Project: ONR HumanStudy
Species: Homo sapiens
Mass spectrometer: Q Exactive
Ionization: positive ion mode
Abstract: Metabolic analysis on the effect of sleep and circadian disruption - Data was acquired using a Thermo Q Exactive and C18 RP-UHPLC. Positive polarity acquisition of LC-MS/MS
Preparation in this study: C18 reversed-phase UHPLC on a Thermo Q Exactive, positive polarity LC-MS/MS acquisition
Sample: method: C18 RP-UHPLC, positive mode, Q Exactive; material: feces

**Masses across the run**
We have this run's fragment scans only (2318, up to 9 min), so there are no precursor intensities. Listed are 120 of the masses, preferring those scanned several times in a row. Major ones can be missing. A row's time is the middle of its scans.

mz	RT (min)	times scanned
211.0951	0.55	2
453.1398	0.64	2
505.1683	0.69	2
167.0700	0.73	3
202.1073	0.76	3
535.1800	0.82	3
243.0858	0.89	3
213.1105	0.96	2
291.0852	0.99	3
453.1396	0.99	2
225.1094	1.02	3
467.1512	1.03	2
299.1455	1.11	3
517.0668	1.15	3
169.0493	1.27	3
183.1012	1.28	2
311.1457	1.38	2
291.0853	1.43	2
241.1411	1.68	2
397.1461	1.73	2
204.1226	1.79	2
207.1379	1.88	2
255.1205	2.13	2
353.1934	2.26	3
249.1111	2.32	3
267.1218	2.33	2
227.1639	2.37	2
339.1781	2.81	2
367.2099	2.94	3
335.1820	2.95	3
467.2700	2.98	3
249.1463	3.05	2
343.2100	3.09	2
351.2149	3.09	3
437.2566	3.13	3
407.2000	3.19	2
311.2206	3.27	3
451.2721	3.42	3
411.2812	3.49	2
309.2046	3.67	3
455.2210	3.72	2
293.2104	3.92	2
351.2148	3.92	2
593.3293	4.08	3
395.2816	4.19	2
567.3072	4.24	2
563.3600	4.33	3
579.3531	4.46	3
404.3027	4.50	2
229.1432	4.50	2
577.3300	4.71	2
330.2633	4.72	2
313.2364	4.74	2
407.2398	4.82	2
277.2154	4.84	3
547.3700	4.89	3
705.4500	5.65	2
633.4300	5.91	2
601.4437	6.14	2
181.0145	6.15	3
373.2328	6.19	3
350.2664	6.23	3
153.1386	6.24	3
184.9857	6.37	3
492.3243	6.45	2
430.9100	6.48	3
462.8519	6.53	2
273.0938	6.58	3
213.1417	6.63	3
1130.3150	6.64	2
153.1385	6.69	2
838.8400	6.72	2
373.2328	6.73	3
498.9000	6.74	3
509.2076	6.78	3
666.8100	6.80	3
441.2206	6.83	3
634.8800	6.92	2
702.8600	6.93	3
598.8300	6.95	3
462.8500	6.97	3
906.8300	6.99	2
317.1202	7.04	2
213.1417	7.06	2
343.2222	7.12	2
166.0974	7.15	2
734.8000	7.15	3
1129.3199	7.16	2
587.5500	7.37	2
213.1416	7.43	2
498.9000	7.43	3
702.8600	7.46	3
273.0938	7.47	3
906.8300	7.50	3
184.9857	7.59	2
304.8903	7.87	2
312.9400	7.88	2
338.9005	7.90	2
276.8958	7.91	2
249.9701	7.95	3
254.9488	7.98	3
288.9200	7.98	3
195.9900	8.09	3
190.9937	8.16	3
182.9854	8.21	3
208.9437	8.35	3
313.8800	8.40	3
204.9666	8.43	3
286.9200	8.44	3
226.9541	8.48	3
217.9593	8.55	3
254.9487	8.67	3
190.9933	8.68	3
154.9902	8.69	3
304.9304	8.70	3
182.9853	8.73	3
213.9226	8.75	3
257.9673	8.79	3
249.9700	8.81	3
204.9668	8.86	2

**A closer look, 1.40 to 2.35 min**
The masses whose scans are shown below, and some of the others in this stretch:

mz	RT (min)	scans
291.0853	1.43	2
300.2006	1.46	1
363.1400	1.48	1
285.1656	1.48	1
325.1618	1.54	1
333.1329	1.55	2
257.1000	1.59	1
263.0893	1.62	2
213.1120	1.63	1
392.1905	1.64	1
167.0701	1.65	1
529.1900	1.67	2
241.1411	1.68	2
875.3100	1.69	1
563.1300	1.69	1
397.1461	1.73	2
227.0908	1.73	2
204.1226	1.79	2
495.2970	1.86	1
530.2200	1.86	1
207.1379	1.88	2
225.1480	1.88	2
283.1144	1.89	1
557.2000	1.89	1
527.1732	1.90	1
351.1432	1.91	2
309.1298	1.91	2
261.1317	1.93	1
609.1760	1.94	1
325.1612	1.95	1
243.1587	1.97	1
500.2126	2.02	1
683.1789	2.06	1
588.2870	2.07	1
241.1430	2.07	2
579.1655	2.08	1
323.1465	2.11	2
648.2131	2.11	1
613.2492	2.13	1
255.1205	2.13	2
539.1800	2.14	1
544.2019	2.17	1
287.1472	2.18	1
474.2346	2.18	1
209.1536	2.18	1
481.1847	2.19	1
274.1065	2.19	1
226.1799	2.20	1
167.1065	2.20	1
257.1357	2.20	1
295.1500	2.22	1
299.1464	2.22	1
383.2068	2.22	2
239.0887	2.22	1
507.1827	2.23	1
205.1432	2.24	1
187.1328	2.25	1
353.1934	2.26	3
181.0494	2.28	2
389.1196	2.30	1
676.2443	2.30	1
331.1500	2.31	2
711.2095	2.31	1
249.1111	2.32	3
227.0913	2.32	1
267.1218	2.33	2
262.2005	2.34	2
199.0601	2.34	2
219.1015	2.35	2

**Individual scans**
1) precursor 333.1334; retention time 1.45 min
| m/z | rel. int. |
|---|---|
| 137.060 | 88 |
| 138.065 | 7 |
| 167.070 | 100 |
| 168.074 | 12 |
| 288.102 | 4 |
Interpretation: Composition C18H21O6+; not identified further. Confidence 1.00.
Fragment ions:
137.060 C8H9O2+
167.070 C9H11O3+

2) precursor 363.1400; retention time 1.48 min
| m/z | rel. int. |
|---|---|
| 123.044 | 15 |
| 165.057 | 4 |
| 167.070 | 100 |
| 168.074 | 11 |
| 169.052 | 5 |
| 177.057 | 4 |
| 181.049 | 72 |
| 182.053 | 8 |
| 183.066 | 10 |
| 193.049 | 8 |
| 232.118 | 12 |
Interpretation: Tentative composition C19H23O7+. Confidence 0.69.
Fragment ions:
123.044 C7H7O2+
167.070 C9H11O3+
181.049 C9H9O4+
183.066 C9H11O4+
193.049 C10H9O4+

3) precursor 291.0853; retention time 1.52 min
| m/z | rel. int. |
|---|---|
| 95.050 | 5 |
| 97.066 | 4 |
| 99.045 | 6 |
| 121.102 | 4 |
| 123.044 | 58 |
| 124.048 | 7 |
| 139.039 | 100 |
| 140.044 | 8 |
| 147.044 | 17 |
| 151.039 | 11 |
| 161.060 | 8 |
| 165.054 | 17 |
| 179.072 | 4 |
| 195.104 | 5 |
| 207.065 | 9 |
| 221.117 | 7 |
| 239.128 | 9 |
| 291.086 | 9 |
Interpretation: Level 3: C15H14O6 | [M+H]+ | epicatechin or isomer | Oc1cc(O)c2c(c1)OC(c1ccc(O)c(O)c1)C(O)C2 The isomer 3`,4,4`,5,7-Pentahydroxyflavan (Oc1cc(O)c2c(c1)OC(c1ccc(O)c(O)c1)CC2O) fits about as well.
Fragment ions:
95.050 C6H7O+
123.044 C7H7O2+
139.039 C7H7O3+
147.044 C9H7O2+
151.039 C8H7O3+
161.060 C10H9O2+
165.054 C9H9O3+
207.065 C11H11O4+
291.086 C15H15O6+ (precursor)

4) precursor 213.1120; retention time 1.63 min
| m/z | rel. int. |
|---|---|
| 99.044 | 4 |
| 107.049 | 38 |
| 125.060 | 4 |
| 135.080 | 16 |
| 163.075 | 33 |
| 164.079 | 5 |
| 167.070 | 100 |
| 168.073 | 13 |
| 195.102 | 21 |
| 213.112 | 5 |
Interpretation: Composition C11H17O4+; not identified further. Confidence 1.00.
Fragment ions:
99.044 C5H7O2+
107.049 C7H7O+
125.060 C7H9O2+
135.080 C9H11O+
163.075 C10H11O2+
167.070 C9H11O3+
195.102 C11H15O3+
213.112 C11H17O4+ (precursor)

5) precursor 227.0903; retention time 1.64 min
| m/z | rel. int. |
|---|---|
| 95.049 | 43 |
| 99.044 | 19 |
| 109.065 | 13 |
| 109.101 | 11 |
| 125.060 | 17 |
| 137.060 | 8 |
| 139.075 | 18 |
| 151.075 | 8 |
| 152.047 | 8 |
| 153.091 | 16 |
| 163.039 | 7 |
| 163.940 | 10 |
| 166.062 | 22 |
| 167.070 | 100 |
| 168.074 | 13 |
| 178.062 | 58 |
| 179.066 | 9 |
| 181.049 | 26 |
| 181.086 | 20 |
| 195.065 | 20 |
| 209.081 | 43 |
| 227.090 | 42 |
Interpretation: Likely formula C11H14O5 ([M+H]+, ion C11H15O5+). Confidence 0.84.
Fragment ions:
95.049 C6H7O+
99.044 C5H7O2+
109.065 C7H9O+
109.101 C8H13+
125.060 C7H9O2+
137.060 C8H9O2+
139.075 C8H11O2+
151.075 C9H11O2+
153.091 C9H13O2+
163.039 C9H7O3+
166.062 C9H10O3+•
167.070 C9H11O3+
178.062 C10H10O3+•
181.049 C9H9O4+
181.086 C10H13O3+
195.065 C10H11O4+
209.081 C11H13O4+
227.090 C11H15O5+ (precursor)

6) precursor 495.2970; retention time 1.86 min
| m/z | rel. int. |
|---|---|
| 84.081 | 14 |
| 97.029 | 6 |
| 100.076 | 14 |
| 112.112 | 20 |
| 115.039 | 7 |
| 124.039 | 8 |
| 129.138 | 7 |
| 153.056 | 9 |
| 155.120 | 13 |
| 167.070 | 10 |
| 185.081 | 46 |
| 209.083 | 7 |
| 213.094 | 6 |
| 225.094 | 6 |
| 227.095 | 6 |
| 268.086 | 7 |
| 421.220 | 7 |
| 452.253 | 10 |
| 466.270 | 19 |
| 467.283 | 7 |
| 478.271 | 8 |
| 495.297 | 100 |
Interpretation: Likely formula C28H38N4O4 ([M+H]+, ion C28H39N4O4+). This scan alone may not settle the call. Confidence 0.88.
Structure candidates for C28H38N4O4 [M+H]+, most likely first:
15% O=C1CC2NCCCNCCCCN(CCCN1)C(=O)CCc1ccc(O)c(c1)Oc1ccc2cc1 (in silico)
85% something else
Fragment ions:
84.081 C5H10N+
97.029 C5H5O2+
100.076 C5H10NO+
112.112 C7H14N+
115.039 C5H7O3+
124.039 C6H6NO2+
129.138 C7H17N2+
153.056 C11H7N+•
167.070 C9H11O3+
227.095 C14H13NO2+•
268.086 C18H10N3+
452.253 C26H34N3O4+
466.270 C27H36N3O4+
478.271 C28H36N3O4+
495.297 C28H39N4O4+ (precursor)

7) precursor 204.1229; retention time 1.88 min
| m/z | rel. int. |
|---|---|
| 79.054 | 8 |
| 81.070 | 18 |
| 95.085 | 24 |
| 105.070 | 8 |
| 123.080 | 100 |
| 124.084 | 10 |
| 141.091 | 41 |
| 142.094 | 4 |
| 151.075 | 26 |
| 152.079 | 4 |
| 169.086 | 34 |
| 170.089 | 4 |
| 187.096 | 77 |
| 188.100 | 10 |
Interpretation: Composition C9H18NO4+; not identified further. Confidence 1.00.
Fragment ions:
79.054 C6H7+
81.070 C6H9+
95.085 C7H11+
105.070 C8H9+
141.091 C8H13O2+
151.075 C9H11O2+
169.086 C9H13O3+
187.096 C9H15O4+

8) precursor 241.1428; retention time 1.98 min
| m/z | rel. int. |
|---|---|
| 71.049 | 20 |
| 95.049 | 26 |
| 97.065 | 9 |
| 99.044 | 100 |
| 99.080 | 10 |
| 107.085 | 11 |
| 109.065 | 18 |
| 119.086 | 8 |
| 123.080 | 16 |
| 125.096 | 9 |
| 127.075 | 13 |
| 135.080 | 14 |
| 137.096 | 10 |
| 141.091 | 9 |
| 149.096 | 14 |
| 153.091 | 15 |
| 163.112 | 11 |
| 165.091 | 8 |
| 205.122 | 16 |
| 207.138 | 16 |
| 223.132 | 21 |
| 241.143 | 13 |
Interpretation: Likely formula C13H20O4 ([M+H]+, ion C13H21O4+). Confidence 0.82.
Fragment ions:
71.049 C4H7O+
95.049 C6H7O+
97.065 C6H9O+
99.044 C5H7O2+
99.080 C6H11O+
107.085 C8H11+
109.065 C7H9O+
119.086 C9H11+
127.075 C7H11O2+
135.080 C9H11O+
137.096 C9H13O+
141.091 C8H13O2+
149.096 C10H13O+
153.091 C9H13O2+
163.112 C11H15O+
165.091 C10H13O2+
205.122 C13H17O2+
223.132 C13H19O3+
241.143 C13H21O4+ (precursor)

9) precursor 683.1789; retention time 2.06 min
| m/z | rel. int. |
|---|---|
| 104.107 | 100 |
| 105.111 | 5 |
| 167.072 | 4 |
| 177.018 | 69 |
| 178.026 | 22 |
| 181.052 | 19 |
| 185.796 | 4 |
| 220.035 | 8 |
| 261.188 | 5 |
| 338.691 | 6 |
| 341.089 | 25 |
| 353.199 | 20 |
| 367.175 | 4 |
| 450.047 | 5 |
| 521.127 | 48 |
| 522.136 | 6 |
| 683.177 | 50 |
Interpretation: Likely formula C28H36O18 ([M+Na]+, ion C28H36NaO18+). Another ion of the same compound would help confirm this. Confidence 0.83.
Fragment ions:
177.018 C9H5O4+
178.026 C9H6O4+•
341.089 C15H17O9+
521.127 C22H26NaO13+
683.177 C28H36NaO18+ (precursor)

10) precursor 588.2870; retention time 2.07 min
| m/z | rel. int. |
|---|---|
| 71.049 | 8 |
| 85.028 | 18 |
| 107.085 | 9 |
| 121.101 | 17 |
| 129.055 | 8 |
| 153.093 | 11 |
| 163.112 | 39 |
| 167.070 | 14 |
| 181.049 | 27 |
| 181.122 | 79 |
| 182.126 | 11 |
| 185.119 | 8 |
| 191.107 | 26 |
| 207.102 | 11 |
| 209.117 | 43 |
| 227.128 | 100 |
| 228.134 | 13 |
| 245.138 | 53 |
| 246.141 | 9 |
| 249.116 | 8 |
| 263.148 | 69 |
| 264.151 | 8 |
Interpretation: Composition C24H46NO15+; not identified further. Confidence 0.93.
Fragment ions:
71.049 C4H7O+
85.028 C4H5O2+
107.085 C8H11+
129.055 C6H9O3+
163.112 C11H15O+
167.070 C9H11O3+
181.049 C9H9O4+
181.122 C11H17O2+
191.107 C12H15O2+
207.102 C12H15O3+
209.117 C12H17O3+
227.128 C12H19O4+
245.138 C12H21O5+
263.148 C12H23O6+

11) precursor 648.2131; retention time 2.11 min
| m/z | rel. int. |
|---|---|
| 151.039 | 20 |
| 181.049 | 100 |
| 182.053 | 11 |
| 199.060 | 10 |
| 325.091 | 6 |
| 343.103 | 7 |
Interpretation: Likely formula C27H34O17 ([M+NH4]+, ion C27H38NO17+). Confidence 0.99. Class: Tannins.
Fragment ions:
151.039 C8H7O3+
181.049 C9H9O4+
199.060 C9H11O5+
325.091 C15H17O8+
343.103 C15H19O9+

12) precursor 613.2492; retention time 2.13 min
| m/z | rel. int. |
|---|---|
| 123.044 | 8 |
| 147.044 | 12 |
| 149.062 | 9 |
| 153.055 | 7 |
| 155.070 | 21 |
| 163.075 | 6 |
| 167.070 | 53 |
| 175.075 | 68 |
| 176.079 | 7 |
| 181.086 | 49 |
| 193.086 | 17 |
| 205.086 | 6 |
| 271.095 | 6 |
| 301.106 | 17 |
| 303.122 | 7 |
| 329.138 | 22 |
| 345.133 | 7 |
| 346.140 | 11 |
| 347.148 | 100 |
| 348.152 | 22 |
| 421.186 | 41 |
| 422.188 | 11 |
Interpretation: Likely formula C29H40O14 ([M+H]+, ion C29H41O14+). Confidence 0.97. Class: 2-arylbenzofuran flavonoids.
Fragment ions:
123.044 C7H7O2+
147.044 C9H7O2+
153.055 C8H9O3+
155.070 C8H11O3+
163.075 C10H11O2+
167.070 C9H11O3+
175.075 C11H11O2+
181.086 C10H13O3+
193.086 C11H13O3+
205.086 C12H13O3+
271.095 C16H15O4+
301.106 C17H17O5+
303.122 C17H19O5+
329.138 C19H21O5+
345.133 C19H21O6+
346.140 C19H22O6+•
347.148 C19H23O6+
421.186 C22H29O8+

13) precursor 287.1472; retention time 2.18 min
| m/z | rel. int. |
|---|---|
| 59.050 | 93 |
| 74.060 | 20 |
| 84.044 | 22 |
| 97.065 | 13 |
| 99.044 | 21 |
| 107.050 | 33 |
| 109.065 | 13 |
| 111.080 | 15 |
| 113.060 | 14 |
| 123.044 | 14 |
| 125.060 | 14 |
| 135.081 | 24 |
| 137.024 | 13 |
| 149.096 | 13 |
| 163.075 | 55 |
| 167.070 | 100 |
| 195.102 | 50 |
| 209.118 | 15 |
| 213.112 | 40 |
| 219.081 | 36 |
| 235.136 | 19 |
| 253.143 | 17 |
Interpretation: Tentative composition C14H23O6+. Confidence 0.60.
Fragment ions:
59.050 C3H7O+
97.065 C6H9O+
99.044 C5H7O2+
107.050 C7H7O+
109.065 C7H9O+
111.080 C7H11O+
113.060 C6H9O2+
123.044 C7H7O2+
125.060 C7H9O2+
135.081 C9H11O+
137.024 C7H5O3+
149.096 C10H13O+
167.070 C9H11O3+
195.102 C11H15O3+
209.118 C12H17O3+
213.112 C11H17O4+

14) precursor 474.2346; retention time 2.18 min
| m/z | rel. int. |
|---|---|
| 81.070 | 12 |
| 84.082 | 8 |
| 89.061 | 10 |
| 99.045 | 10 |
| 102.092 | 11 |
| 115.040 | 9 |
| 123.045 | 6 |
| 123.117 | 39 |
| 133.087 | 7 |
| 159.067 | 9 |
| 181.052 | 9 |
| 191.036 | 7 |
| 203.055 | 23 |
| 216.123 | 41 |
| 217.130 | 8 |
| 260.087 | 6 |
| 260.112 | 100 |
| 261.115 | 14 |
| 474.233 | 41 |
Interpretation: Tentative composition C22H36NO10+. Confidence 0.70.
Fragment ions:
81.070 C6H9+
84.082 C5H10N+
89.061 C4H9O2+
99.045 C5H7O2+
102.092 C5H12NO+
115.040 C5H7O3+
123.117 C9H15+
203.055 C8H11O6+
216.123 C10H18NO4+
260.112 C11H18NO6+
474.233 C22H36NO10+ (precursor)

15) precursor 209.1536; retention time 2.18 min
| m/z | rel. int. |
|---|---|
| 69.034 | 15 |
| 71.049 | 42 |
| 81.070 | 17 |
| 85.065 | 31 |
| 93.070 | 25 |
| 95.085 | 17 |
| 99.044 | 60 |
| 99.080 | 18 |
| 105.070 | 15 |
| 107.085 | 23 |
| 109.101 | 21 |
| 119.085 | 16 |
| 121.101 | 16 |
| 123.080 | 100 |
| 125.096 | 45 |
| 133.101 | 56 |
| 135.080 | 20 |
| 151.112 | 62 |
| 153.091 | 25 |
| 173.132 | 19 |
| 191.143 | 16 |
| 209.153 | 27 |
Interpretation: Composition C13H21O2+; not identified further. Confidence 1.00.
Fragment ions:
69.034 C4H5O+
71.049 C4H7O+
81.070 C6H9+
85.065 C5H9O+
93.070 C7H9+
95.085 C7H11+
99.044 C5H7O2+
99.080 C6H11O+
105.070 C8H9+
107.085 C8H11+
109.101 C8H13+
119.085 C9H11+
133.101 C10H13+
135.080 C9H11O+
151.112 C10H15O+
153.091 C9H13O2+
173.132 C13H17+
191.143 C13H19O+
209.153 C13H21O2+ (precursor)

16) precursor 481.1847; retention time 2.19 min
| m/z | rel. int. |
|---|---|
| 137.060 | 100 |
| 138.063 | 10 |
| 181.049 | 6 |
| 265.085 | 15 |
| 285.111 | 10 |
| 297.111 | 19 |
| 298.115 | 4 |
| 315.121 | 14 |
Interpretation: Tentative composition C27H29O8+. Confidence 0.86.
Fragment ions:
137.060 C8H9O2+
181.049 C9H9O4+
265.085 C17H13O3+
285.111 C17H17O4+
297.111 C18H17O4+
315.121 C18H19O5+

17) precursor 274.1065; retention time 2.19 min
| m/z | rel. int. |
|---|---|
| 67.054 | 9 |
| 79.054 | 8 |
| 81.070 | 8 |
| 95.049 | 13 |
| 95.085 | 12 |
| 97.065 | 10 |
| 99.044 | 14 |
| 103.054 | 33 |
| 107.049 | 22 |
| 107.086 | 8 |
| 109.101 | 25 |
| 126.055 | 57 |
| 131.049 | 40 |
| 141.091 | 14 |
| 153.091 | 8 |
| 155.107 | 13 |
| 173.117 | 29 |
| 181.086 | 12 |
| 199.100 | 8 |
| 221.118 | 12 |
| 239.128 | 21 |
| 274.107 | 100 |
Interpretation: Candidate ion formulas, none certain: C15H16NO4+, score 0.60. The first would be C15H15NO4 as [M+H]+. Under C15H16NO4+: assigned ions: 181.086 C10H13O3+, 153.091 C9H13O2+, 131.049 C9H7O+, 126.055 C6H8NO2+, 107.086 C8H11+, 107.049 C7H7O+, 103.054 C8H7+, 99.044 C5H7O2+, 97.065 C6H9O+, 95.085 C7H11+, 95.049 C6H7O+, 81.070 C6H9+, 79.054 C6H7+, 67.054 C5H7+.

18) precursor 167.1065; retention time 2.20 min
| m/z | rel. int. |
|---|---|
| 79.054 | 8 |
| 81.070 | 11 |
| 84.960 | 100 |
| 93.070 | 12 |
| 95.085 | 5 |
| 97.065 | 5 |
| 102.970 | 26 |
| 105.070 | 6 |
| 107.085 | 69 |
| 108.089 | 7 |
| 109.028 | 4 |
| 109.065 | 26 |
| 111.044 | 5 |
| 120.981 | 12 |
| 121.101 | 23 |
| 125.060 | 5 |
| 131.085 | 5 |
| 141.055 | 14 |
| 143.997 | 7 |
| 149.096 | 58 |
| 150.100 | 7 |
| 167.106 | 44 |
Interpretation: Composition C10H15O2+; not identified further. Confidence 1.00.
Fragment ions:
79.054 C6H7+
81.070 C6H9+
93.070 C7H9+
95.085 C7H11+
97.065 C6H9O+
105.070 C8H9+
107.085 C8H11+
109.028 C6H5O2+
109.065 C7H9O+
111.044 C6H7O2+
125.060 C7H9O2+
131.085 C10H11+
149.096 C10H13O+
167.106 C10H15O2+ (precursor)

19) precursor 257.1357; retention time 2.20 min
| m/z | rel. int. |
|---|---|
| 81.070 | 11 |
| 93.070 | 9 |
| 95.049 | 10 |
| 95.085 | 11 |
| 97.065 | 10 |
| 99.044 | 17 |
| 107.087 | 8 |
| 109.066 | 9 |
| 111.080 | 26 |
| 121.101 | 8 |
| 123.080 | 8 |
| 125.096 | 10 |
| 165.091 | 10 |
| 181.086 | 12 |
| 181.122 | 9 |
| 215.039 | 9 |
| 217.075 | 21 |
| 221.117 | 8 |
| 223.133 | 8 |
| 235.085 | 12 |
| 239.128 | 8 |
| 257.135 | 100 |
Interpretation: Likely formula C11H22O5 ([M+Na]+, ion C11H22NaO5+). Another ion of the same compound would help confirm this. Confidence 0.90.
Fragment ions:
81.070 C6H9+
93.070 C7H9+
95.049 C6H7O+
95.085 C7H11+
97.065 C6H9O+
99.044 C5H7O2+
107.087 C8H11+
109.066 C7H9O+
111.080 C7H11O+
165.091 C10H13O2+
181.122 C11H17O2+
257.135 C11H22NaO5+ (precursor)

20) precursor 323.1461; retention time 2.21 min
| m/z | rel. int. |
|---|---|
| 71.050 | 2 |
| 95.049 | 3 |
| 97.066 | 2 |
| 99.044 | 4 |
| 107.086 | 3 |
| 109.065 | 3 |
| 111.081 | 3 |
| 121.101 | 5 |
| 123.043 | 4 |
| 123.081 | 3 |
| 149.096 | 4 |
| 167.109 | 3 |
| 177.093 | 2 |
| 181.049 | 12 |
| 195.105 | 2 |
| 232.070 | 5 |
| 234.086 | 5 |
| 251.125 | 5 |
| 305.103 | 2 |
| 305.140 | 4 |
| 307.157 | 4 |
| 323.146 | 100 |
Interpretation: Tentative composition C15H24NaO6+. Confidence 0.63.
Fragment ions:
71.050 C4H7O+
95.049 C6H7O+
97.066 C6H9O+
99.044 C5H7O2+
107.086 C8H11+
109.065 C7H9O+
111.081 C7H11O+
123.043 C7H7O2+
149.096 C10H13O+
181.049 C9H9O4+
234.086 C11H15NaO4+•
251.125 C12H20NaO4+
323.146 C15H24NaO6+ (precursor)

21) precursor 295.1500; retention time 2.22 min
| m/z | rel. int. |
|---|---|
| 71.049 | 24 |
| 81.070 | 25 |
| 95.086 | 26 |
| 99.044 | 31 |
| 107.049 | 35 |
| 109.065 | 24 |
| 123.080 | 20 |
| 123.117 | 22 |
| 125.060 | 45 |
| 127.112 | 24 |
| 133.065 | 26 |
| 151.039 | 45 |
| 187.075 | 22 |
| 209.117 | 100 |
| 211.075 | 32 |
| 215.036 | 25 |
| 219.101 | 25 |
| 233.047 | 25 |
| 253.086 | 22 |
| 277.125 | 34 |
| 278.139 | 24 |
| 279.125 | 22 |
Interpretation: Small ions: 123.117 C9H15+, 95.086 C7H11+, 81.070 C6H9+.

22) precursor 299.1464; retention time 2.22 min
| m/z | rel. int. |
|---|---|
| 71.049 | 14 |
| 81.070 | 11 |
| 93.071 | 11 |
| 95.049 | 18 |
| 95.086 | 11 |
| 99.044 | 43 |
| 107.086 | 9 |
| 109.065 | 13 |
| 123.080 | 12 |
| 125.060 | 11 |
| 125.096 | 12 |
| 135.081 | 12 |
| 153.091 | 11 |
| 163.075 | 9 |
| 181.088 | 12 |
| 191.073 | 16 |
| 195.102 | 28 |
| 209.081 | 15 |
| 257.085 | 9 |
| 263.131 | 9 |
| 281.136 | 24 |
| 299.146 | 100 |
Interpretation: Neutral losses: H2O to 281.136. Small ions: 107.086 C8H11+, 95.086 C7H11+, 93.071 C7H9+, 81.070 C6H9+. Candidate ion formulas, none certain: C13H24NaO6+, score 0.19.

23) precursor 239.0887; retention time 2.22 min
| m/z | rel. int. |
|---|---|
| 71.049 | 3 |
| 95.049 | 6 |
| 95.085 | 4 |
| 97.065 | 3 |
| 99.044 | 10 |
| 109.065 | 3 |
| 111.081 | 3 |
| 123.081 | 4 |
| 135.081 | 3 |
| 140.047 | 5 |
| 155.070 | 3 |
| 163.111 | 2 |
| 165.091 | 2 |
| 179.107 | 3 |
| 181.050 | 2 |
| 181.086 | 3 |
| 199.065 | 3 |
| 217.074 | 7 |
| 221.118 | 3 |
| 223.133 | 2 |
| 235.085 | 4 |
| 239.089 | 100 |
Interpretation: Likely formula C10H16O5 ([M+Na]+, ion C10H16NaO5+). Confidence 0.82.
Fragment ions:
71.049 C4H7O+
95.049 C6H7O+
95.085 C7H11+
97.065 C6H9O+
99.044 C5H7O2+
109.065 C7H9O+
111.081 C7H11O+
135.081 C9H11O+
140.047 C7H8O3+•
155.070 C8H11O3+
165.091 C10H13O2+
181.086 C10H13O3+
239.089 C10H16NaO5+ (precursor)

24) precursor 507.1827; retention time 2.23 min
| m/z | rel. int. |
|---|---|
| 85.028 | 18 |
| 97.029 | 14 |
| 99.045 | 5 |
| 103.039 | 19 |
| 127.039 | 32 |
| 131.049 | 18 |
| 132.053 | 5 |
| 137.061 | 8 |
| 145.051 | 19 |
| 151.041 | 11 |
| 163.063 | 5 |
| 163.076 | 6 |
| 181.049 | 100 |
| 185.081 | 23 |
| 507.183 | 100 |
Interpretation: Small ions: 103.039 C4H7O3+, 99.045 C5H7O2+, 97.029 C5H5O2+, 85.028 C4H5O2+. Candidate ion formulas, none certain: C20H31N2O13+, score 0.11.

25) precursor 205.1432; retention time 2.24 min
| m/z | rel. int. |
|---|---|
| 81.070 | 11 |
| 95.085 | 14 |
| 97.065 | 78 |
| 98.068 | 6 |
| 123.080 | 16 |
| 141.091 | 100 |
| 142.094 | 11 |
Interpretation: Likely formula C10H20O4 ([M+H]+, ion C10H21O4+). Confidence 0.99.
Fragment ions:
81.070 C6H9+
95.085 C7H11+
97.065 C6H9O+
141.091 C8H13O2+

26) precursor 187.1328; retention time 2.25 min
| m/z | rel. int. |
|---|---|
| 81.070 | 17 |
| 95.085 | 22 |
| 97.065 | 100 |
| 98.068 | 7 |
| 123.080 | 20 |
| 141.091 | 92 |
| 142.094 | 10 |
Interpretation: Comes out with scan 25, and the two masses fit one molecule, C10H20O4, as [M+H]+ there and [M+H-H2O]+ here. So this ion is probably C10H19O3+.
Structure candidates for C10H18O3 [M+H]+, most likely first:
9% ethyl 3-(oxan-3-yl)propanoate, CCOC(=O)CCC1CCCOC1
4% ethyl 2-(2-methyloxan-4-yl)acetate, CCOC(=O)CC1CCOC(C)C1
87% something else
Fragment ions:
81.070 C6H9+
95.085 C7H11+
97.065 C6H9O+
141.091 C8H13O2+

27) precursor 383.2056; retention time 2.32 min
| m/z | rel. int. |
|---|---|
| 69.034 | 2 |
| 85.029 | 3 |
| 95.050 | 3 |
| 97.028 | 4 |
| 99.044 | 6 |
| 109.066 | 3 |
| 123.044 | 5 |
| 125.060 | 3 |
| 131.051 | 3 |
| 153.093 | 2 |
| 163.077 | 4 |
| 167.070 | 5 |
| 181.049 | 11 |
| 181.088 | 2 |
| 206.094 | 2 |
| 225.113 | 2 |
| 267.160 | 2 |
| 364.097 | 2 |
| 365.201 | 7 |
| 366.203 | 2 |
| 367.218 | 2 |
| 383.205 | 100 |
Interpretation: Small ions: 125.060 C7H9O2+, 95.050 C6H7O+, 85.029 C4H5O2+, 69.034 C4H5O+.

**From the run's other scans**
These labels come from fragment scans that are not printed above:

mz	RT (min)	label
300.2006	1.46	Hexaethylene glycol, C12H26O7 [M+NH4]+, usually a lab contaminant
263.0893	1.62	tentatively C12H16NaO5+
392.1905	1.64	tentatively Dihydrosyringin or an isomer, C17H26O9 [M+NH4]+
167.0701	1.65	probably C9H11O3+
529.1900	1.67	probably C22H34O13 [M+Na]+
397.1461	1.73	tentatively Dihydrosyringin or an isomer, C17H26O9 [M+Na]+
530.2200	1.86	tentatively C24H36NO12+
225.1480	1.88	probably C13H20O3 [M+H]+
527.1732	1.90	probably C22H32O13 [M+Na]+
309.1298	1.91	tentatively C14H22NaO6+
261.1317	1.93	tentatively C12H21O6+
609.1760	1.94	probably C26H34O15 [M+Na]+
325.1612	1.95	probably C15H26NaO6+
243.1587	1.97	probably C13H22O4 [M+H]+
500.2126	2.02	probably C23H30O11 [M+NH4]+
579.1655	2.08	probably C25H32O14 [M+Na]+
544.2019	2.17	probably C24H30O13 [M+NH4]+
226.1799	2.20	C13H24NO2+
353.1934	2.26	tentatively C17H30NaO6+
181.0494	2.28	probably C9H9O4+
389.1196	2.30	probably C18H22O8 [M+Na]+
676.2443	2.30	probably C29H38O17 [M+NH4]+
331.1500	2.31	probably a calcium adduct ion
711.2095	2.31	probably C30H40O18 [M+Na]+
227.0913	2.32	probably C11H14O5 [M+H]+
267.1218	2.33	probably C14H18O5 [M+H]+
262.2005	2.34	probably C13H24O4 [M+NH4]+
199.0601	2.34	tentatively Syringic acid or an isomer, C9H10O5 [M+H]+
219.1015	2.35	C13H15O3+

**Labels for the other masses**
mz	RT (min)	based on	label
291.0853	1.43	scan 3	tentatively epicatechin or an isomer, C15H14O6 [M+H]+
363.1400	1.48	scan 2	tentatively C19H23O7+
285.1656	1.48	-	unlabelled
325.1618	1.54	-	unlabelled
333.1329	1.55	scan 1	C18H21O6+
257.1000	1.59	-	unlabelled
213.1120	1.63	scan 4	C11H17O4+
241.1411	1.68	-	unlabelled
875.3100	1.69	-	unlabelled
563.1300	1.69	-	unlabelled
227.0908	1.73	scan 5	probably C11H14O5 [M+H]+
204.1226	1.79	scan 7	C9H18NO4+
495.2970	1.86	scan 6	probably C28H38N4O4 [M+H]+
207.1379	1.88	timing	probably [M+H-H2O]+ of the molecule that gives 225.1480 (C13H20O3)
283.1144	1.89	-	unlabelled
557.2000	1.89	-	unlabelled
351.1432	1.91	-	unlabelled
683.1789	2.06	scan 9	probably C28H36O18 [M+Na]+
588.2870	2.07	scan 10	C24H46NO15+
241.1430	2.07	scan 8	probably C13H20O4 [M+H]+
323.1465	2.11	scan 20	tentatively C15H24NaO6+
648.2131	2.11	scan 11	probably C27H34O17 [M+NH4]+
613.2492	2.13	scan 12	probably C29H40O14 [M+H]+
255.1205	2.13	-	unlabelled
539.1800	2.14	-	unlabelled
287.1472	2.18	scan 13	tentatively C14H23O6+
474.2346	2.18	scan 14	tentatively C22H36NO10+
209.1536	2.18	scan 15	C13H21O2+
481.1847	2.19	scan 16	tentatively C27H29O8+
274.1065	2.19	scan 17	unlabelled
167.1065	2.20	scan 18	C10H15O2+
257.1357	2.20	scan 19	probably C11H22O5 [M+Na]+
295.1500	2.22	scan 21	unlabelled
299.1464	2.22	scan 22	unlabelled
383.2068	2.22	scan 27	unlabelled
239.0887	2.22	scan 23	probably C10H16O5 [M+Na]+
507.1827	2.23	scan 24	unlabelled
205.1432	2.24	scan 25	probably C10H20O4 [M+H]+
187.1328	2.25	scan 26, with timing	probably [M+H-H2O]+ of the molecule that gives 205.1432 (C10H20O4)
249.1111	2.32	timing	probably [M+H-H2O]+ of the molecule that gives 267.1218 (C14H18O5)

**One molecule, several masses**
- At 1.88 min, 2 masses probably come from one molecule, C13H20O3: 225.1480 [M+H]+ and 207.1379 [M+H-H2O]+.
- At 2.24 min, 2 masses probably come from one molecule, C10H20O4: 205.1432 [M+H]+ and 187.1328 [M+H-H2O]+.
- At 2.33 min, 2 masses probably come from one molecule, C14H18O5: 267.1218 [M+H]+ and 249.1111 [M+H-H2O]+.